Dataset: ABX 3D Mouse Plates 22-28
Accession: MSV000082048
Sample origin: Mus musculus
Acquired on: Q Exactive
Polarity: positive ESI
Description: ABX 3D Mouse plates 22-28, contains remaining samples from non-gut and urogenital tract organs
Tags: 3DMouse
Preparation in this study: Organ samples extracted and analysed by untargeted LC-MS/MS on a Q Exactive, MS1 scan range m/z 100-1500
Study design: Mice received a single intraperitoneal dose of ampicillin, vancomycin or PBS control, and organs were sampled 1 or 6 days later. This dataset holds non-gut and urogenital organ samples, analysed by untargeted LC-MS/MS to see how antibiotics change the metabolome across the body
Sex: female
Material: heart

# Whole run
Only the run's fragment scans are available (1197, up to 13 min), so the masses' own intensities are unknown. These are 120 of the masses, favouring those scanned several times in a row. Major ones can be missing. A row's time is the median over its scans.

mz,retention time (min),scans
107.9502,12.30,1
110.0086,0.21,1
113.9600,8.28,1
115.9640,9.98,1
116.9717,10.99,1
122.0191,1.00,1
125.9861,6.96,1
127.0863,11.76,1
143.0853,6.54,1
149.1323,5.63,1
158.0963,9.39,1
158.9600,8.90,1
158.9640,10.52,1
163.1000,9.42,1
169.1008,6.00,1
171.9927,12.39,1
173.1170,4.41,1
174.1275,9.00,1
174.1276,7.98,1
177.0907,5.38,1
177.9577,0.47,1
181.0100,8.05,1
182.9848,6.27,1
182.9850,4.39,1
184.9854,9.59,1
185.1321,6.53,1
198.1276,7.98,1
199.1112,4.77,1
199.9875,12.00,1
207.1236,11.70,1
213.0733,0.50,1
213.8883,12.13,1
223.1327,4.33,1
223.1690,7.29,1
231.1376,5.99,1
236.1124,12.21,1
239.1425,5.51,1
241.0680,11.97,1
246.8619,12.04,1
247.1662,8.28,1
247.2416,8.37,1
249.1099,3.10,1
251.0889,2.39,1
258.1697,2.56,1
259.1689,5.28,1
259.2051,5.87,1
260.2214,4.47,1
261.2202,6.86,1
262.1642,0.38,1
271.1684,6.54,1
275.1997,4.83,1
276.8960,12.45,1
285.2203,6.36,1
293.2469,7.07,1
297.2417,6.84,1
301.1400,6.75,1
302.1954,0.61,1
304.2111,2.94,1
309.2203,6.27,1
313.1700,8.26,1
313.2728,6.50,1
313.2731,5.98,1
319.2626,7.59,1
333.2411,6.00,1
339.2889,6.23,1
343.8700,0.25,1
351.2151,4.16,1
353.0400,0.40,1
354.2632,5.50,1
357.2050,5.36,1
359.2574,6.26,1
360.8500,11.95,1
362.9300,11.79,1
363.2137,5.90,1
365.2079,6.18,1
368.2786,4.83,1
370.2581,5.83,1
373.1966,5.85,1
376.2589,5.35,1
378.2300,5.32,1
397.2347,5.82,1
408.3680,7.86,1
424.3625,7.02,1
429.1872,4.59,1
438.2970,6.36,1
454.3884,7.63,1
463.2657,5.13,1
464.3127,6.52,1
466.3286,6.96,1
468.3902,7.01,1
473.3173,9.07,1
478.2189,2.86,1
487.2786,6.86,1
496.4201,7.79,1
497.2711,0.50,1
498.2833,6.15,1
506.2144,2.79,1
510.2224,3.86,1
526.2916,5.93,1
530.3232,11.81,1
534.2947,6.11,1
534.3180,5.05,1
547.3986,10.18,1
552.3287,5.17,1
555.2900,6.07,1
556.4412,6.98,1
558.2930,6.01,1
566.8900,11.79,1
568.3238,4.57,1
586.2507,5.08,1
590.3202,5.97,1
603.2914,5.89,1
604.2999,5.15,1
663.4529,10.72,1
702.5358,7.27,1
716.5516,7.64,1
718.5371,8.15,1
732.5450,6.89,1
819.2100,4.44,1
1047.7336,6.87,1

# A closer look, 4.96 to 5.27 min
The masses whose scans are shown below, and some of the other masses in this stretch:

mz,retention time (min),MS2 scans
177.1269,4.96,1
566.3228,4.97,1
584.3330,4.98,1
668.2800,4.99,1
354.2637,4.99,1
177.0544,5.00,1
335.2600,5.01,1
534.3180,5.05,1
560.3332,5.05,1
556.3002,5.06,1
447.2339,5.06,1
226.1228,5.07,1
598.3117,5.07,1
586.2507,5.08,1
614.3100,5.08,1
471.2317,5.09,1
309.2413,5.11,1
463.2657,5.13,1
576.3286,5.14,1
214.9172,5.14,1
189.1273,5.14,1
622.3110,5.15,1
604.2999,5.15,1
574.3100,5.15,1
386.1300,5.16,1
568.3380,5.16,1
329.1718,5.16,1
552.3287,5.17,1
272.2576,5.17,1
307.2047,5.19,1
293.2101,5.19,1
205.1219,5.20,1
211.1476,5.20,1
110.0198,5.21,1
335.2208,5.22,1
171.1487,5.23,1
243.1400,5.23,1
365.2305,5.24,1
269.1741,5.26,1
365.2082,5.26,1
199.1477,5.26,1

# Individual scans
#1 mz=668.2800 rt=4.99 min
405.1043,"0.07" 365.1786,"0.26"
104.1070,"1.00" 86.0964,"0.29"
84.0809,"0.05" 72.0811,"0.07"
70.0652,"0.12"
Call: Small ions: 104.1070 C5H14NO+, 86.0964 C5H12N+, 84.0809 C5H10N+, 72.0811 C4H10N+, 70.0652 C4H8N+. Tentative formulas, best first: C34H42N3O11+, score 0.12. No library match.

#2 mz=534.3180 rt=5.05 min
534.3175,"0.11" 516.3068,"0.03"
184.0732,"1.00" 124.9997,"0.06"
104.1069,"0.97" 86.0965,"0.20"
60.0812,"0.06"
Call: Probably PC 18:2, C26H48NO8P, as [M+H]+. Confidence 0.88.
Peak formulas, by exact mass:
534.3175 C26H49NO8P+ (precursor)
184.0732 C5H15NO4P+
124.9997 C2H6O4P+
104.1069 C5H14NO+
86.0965 C5H12N+
60.0812 C3H10N+

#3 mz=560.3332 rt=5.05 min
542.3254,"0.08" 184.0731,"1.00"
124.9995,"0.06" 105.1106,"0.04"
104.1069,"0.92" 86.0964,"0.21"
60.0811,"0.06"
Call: Likely formula C28H50NO8P ([M+H]+, ion C28H51NO8P+). Confidence 0.98. Class: Glycerophospholipids.
Peak formulas, by exact mass:
542.3254 C28H49NO7P+ (H2O lost)
184.0731 C5H15NO4P+
124.9995 C2H6O4P+
104.1069 C5H14NO+
86.0964 C5H12N+
60.0811 C3H10N+

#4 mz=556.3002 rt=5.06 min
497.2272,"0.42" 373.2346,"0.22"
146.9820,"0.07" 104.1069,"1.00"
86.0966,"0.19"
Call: Appears at about the same time as scan 2, and the two masses fit one molecule, C26H48NO8P, as [M+H]+ there and [M+Na]+ here. That would make the ion C26H48NNaO8P+.
Chance of each structure for C26H48NO8P [M+Na]+:
CCCCCc1oc(CCCCCCC(=O)OCC(O)COP(=O)([O-])OCC[N+](C)(C)C)c(C)c1C (in silico) (12%)
CCCCCc1oc(CCCCCCC(=O)OC(CO)COP(=O)([O-])OCC[N+](C)(C)C)c(C)c1C (in silico) (5%)
none of these (83%)
Peak formulas, by exact mass:
497.2272 C23H39NaO8P+ (C3H9N lost)
146.9820 C2H5NaO4P+
104.1069 C5H14NO+
86.0966 C5H12N+

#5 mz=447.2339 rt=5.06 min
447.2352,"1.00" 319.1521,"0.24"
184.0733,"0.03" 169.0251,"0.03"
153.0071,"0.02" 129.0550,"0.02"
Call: Ion formula C23H36NaO7+; adduct and structure open. Confidence 0.93. Class: Prenol lipids.
Peak formulas, by exact mass:
447.2352 C23H36NaO7+ (precursor)
319.1521 C16H24NaO5+ (C7H12O2 lost)
169.0251 C9H6NaO2+
129.0550 C6H9O3+

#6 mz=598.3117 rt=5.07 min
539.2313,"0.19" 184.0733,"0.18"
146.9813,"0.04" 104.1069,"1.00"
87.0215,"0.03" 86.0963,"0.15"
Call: Tentative composition C28H50NNaO9P+. Confidence 0.59. Class: Glycerophospholipids.
Peak formulas, by exact mass:
146.9813 C2H5NaO4P+
104.1069 C5H14NO+
86.0963 C5H12N+

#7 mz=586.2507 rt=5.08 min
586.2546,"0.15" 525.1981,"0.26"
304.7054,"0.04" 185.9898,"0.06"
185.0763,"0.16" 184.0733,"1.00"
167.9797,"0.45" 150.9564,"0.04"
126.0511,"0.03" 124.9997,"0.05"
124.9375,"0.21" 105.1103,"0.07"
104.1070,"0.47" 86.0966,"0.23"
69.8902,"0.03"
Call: Small ions: 104.1070 C5H14NO+, 86.0966 C5H12N+. No confident formula. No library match.

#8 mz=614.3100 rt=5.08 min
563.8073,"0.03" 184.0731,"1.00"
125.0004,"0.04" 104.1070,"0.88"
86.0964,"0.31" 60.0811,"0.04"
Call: Tentative composition C30H49NO10P+. Confidence 0.90. Class: Glycerophospholipids.
Peak formulas, by exact mass:
184.0731 C5H15NO4P+
104.1070 C5H14NO+
86.0964 C5H12N+

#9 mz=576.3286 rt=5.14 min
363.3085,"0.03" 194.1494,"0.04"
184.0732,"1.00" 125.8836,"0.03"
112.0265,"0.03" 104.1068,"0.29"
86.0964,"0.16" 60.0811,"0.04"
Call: Likely formula C28H50NO9P ([M+H]+, ion C28H51NO9P+). Confidence 0.95. Class: Glycerophospholipids.
Peak formulas, by exact mass:
184.0732 C5H15NO4P+
104.1068 C5H14NO+
86.0964 C5H12N+

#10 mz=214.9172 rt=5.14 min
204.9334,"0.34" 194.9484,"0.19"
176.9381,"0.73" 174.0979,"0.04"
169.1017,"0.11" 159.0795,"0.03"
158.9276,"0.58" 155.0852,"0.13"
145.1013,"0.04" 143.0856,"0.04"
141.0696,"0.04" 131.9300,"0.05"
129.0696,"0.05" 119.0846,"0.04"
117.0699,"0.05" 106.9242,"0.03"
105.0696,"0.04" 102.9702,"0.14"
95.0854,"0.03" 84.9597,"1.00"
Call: Likely inorganic or metal-containing ion. Confidence 0.80.

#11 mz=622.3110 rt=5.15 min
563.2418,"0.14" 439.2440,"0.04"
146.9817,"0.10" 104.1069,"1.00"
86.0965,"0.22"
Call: Tentatively the lipid PC 22:5;O (C30H50NO9P, [M+Na]+). Confidence 0.63.
Peak formulas, by exact mass:
146.9817 C2H5NaO4P+
104.1069 C5H14NO+
86.0965 C5H12N+

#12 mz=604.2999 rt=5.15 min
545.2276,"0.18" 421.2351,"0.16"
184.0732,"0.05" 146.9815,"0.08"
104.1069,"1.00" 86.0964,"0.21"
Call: Neutral losses: C3H9N to 545.2276. Small ions: 104.1069 C5H14NO+, 86.0964 C5H12N+. Tentative formulas, best first: C30H48NNaO8P+, score 0.19. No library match.

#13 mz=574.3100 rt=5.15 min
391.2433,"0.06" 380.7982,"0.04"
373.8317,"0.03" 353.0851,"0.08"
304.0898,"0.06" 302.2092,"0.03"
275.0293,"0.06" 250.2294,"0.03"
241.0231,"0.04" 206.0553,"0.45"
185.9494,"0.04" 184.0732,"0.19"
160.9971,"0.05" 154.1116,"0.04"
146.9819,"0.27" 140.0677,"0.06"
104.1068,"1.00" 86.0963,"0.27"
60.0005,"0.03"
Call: Tentative composition C26H50NNaO9P+. Confidence 0.66.
Peak formulas, by exact mass:
275.0293 C8H13NaO7P+
206.0553 C5H14NNaO4P+
160.9971 C3H7NaO4P+
146.9819 C2H5NaO4P+
140.0677 C5H11NNaO2+
104.1068 C5H14NO+
86.0963 C5H12N+

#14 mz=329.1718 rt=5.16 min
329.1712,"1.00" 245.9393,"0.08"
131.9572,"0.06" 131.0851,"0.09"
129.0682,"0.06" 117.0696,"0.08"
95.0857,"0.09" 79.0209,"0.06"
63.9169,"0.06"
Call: Tentative composition C18H26NaO4+. Confidence 0.82.
Peak formulas, by exact mass:
329.1712 C18H26NaO4+ (precursor)
131.0851 C10H11+ (C8H15NaO4 lost)
117.0696 C9H9+
95.0857 C7H11+

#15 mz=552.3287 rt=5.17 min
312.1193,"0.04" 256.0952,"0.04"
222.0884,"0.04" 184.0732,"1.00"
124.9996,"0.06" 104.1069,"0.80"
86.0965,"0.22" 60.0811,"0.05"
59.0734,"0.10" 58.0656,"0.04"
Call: Tentatively the lipid LPC 18:2;O2 (C26H50NO9P, [M+H]+). Confidence 0.90.
Peak formulas, by exact mass:
222.0884 C8H17NO4P+
184.0732 C5H15NO4P+
124.9996 C2H6O4P+
104.1069 C5H14NO+
86.0965 C5H12N+
60.0811 C3H10N+

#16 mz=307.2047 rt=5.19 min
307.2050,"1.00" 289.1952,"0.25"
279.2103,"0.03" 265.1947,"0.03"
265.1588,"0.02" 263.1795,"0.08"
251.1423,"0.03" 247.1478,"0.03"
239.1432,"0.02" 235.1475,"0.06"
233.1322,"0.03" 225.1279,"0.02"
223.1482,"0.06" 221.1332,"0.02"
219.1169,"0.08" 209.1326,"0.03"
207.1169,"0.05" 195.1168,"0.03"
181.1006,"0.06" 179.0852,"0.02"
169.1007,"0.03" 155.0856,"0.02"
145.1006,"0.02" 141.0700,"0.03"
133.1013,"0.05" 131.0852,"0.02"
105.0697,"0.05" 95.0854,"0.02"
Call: Ion formula C22H27O+; adduct and structure open. Confidence 0.93.
Peak formulas, by exact mass:
307.2050 C22H27O+ (precursor)
289.1952 C22H25+ (H2O lost)
279.2103 C21H27+ (CO lost)
265.1947 C20H25+ (C2H2O lost)
265.1588 C19H21O+ (C3H6 lost)
263.1795 C20H23+ (C2H4O lost)
251.1423 C18H19O+ (C4H8 lost)
247.1478 C19H19+ (C3H8O lost)
239.1432 C17H19O+ (C5H8 lost)
235.1475 C18H19+ (C4H8O lost)
233.1322 C18H17+ (C4H10O lost)
225.1279 C16H17O+ (C6H10 lost)
223.1482 C17H19+ (C5H8O lost)
221.1332 C17H17+ (C5H10O lost)
219.1169 C17H15+ (C5H12O lost)
209.1326 C16H17+ (C6H10O lost)
207.1169 C16H15+ (C6H12O lost)
195.1168 C15H15+ (C7H12O lost)
181.1006 C14H13+ (C8H14O lost)
179.0852 C14H11+ (C8H16O lost)
169.1007 C13H13+ (C9H14O lost)
155.0856 C12H11+ (C10H16O lost)
145.1006 C11H13+ (C11H14O lost)
141.0700 C11H9+ (C11H18O lost)
133.1013 C10H13+ (C12H14O lost)
131.0852 C10H11+ (C12H16O lost)
105.0697 C8H9+
95.0854 C7H11+

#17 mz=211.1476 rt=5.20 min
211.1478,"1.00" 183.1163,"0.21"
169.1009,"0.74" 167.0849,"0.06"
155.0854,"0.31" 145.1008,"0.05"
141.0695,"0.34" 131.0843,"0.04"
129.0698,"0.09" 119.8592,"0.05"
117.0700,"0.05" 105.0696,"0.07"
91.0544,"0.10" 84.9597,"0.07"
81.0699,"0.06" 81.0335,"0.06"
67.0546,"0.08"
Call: Ion formula C16H19+; adduct and structure open. Confidence 0.99.
Peak formulas, by exact mass:
211.1478 C16H19+ (precursor)
183.1163 C14H15+ (C2H4 lost)
169.1009 C13H13+ (C3H6 lost)
167.0849 C13H11+ (C3H8 lost)
155.0854 C12H11+ (C4H8 lost)
145.1008 C11H13+ (C5H6 lost)
141.0695 C11H9+ (C5H10 lost)
129.0698 C10H9+ (C6H10 lost)
117.0700 C9H9+ (C7H10 lost)
105.0696 C8H9+ (C8H10 lost)
91.0544 C7H7+ (C9H12 lost)
81.0699 C6H9+ (C10H10 lost)
67.0546 C5H7+ (C11H12 lost)

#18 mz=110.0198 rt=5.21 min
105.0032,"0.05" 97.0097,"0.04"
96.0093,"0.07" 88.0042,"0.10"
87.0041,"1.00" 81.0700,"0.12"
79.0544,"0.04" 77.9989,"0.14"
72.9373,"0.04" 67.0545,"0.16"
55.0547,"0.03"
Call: Likely inorganic or metal-containing ion. A better scan would help confirm this. Confidence 0.89.

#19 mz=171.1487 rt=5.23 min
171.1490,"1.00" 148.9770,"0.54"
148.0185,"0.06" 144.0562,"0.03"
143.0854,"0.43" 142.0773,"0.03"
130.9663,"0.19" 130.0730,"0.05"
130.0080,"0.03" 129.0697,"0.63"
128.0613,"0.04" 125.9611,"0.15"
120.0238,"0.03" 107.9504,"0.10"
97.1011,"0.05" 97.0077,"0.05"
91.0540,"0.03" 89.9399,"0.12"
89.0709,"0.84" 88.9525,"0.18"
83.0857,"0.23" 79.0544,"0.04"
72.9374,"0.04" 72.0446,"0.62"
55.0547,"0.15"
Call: Likely formula C9H18N2O ([M+H]+, ion C9H19N2O+).

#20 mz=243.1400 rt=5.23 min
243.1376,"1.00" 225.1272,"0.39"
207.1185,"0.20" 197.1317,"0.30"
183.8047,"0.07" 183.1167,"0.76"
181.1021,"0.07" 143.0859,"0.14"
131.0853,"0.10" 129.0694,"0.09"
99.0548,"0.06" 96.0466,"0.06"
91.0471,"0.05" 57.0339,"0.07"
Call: Neutral losses: 2 H2O to 207.1185. Small ions: 143.0859 C11H11+, 57.0339 C3H5O+. No confident formula. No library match.

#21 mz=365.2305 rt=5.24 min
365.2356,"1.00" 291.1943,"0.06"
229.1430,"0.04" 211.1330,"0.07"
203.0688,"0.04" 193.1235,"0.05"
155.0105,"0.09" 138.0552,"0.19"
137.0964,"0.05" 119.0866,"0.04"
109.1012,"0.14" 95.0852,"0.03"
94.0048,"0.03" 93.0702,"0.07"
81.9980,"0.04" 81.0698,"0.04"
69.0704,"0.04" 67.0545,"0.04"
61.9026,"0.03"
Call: Small ions: 138.0552 C7H8NO2+, 137.0964 C9H13O+, 109.1012 C8H13+, 95.0852 C7H11+, 93.0702 C7H9+, 81.0698 C6H9+, 69.0704 C5H9+, 67.0545 C5H7+. No confident formula. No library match.

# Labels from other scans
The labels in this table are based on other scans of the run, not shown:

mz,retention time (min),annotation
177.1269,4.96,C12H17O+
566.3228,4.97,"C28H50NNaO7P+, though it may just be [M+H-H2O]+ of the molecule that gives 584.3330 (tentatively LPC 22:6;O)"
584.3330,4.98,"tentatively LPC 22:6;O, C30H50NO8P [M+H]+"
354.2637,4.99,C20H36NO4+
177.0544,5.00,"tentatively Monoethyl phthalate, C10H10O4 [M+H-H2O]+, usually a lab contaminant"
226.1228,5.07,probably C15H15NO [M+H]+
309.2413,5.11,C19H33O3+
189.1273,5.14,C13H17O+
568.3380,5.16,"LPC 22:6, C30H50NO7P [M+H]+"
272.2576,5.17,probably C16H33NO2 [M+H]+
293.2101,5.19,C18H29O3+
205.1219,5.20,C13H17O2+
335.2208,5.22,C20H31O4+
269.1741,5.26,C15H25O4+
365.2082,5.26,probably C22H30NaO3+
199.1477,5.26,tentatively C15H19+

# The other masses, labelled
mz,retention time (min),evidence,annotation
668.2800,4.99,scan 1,unlabelled
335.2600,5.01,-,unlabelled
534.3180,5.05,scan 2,"likely PC 18:2, C26H48NO8P [M+H]+"
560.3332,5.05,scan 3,probably C28H50NO8P [M+H]+
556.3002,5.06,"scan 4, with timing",probably [M+Na]+ of the molecule that gives 534.3180 (likely PC 18:2)
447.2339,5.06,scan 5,C23H36NaO7+
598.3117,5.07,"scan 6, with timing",probably [M+Na]+ of the molecule that gives 576.3286 (C28H50NO9P)
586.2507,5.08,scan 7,unlabelled
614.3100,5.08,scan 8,tentatively C30H49NO10P+
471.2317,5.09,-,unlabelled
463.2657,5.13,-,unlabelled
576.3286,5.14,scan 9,probably C28H50NO9P [M+H]+
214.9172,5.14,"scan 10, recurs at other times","probably an inorganic or metal-containing ion (perhaps background, or a peak's tail)"
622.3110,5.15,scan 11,"tentatively PC 22:5;O, C30H50NO9P [M+Na]+"
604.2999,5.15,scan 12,unlabelled
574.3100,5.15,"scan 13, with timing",probably [M+Na]+ of the molecule that gives 552.3287 (tentatively LPC 18:2;O2)
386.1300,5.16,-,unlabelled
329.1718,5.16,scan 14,tentatively C18H26NaO4+
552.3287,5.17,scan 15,"tentatively LPC 18:2;O2, C26H50NO9P [M+H]+"
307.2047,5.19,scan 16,C22H27O+
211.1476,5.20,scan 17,C16H19+
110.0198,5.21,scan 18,probably an inorganic or metal-containing ion
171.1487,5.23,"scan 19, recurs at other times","probably C9H18N2O [M+H]+ (perhaps background, or a peak's tail)"
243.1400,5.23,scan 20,unlabelled
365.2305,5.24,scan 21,unlabelled

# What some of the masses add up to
- At 5.05 min, 2 masses probably come from one molecule, likely PC 18:2 (C26H48NO8P): 534.3180 [M+H]+ and 556.3002 [M+Na]+.
- At 5.14 min, 2 masses probably come from one molecule, C28H50NO9P: 576.3286 [M+H]+ and 598.3117 [M+Na]+.
- At 5.17 min, 2 masses probably come from one molecule, tentatively LPC 18:2;O2 (C26H50NO9P): 552.3287 [M+H]+ and 574.3100 [M+Na]+.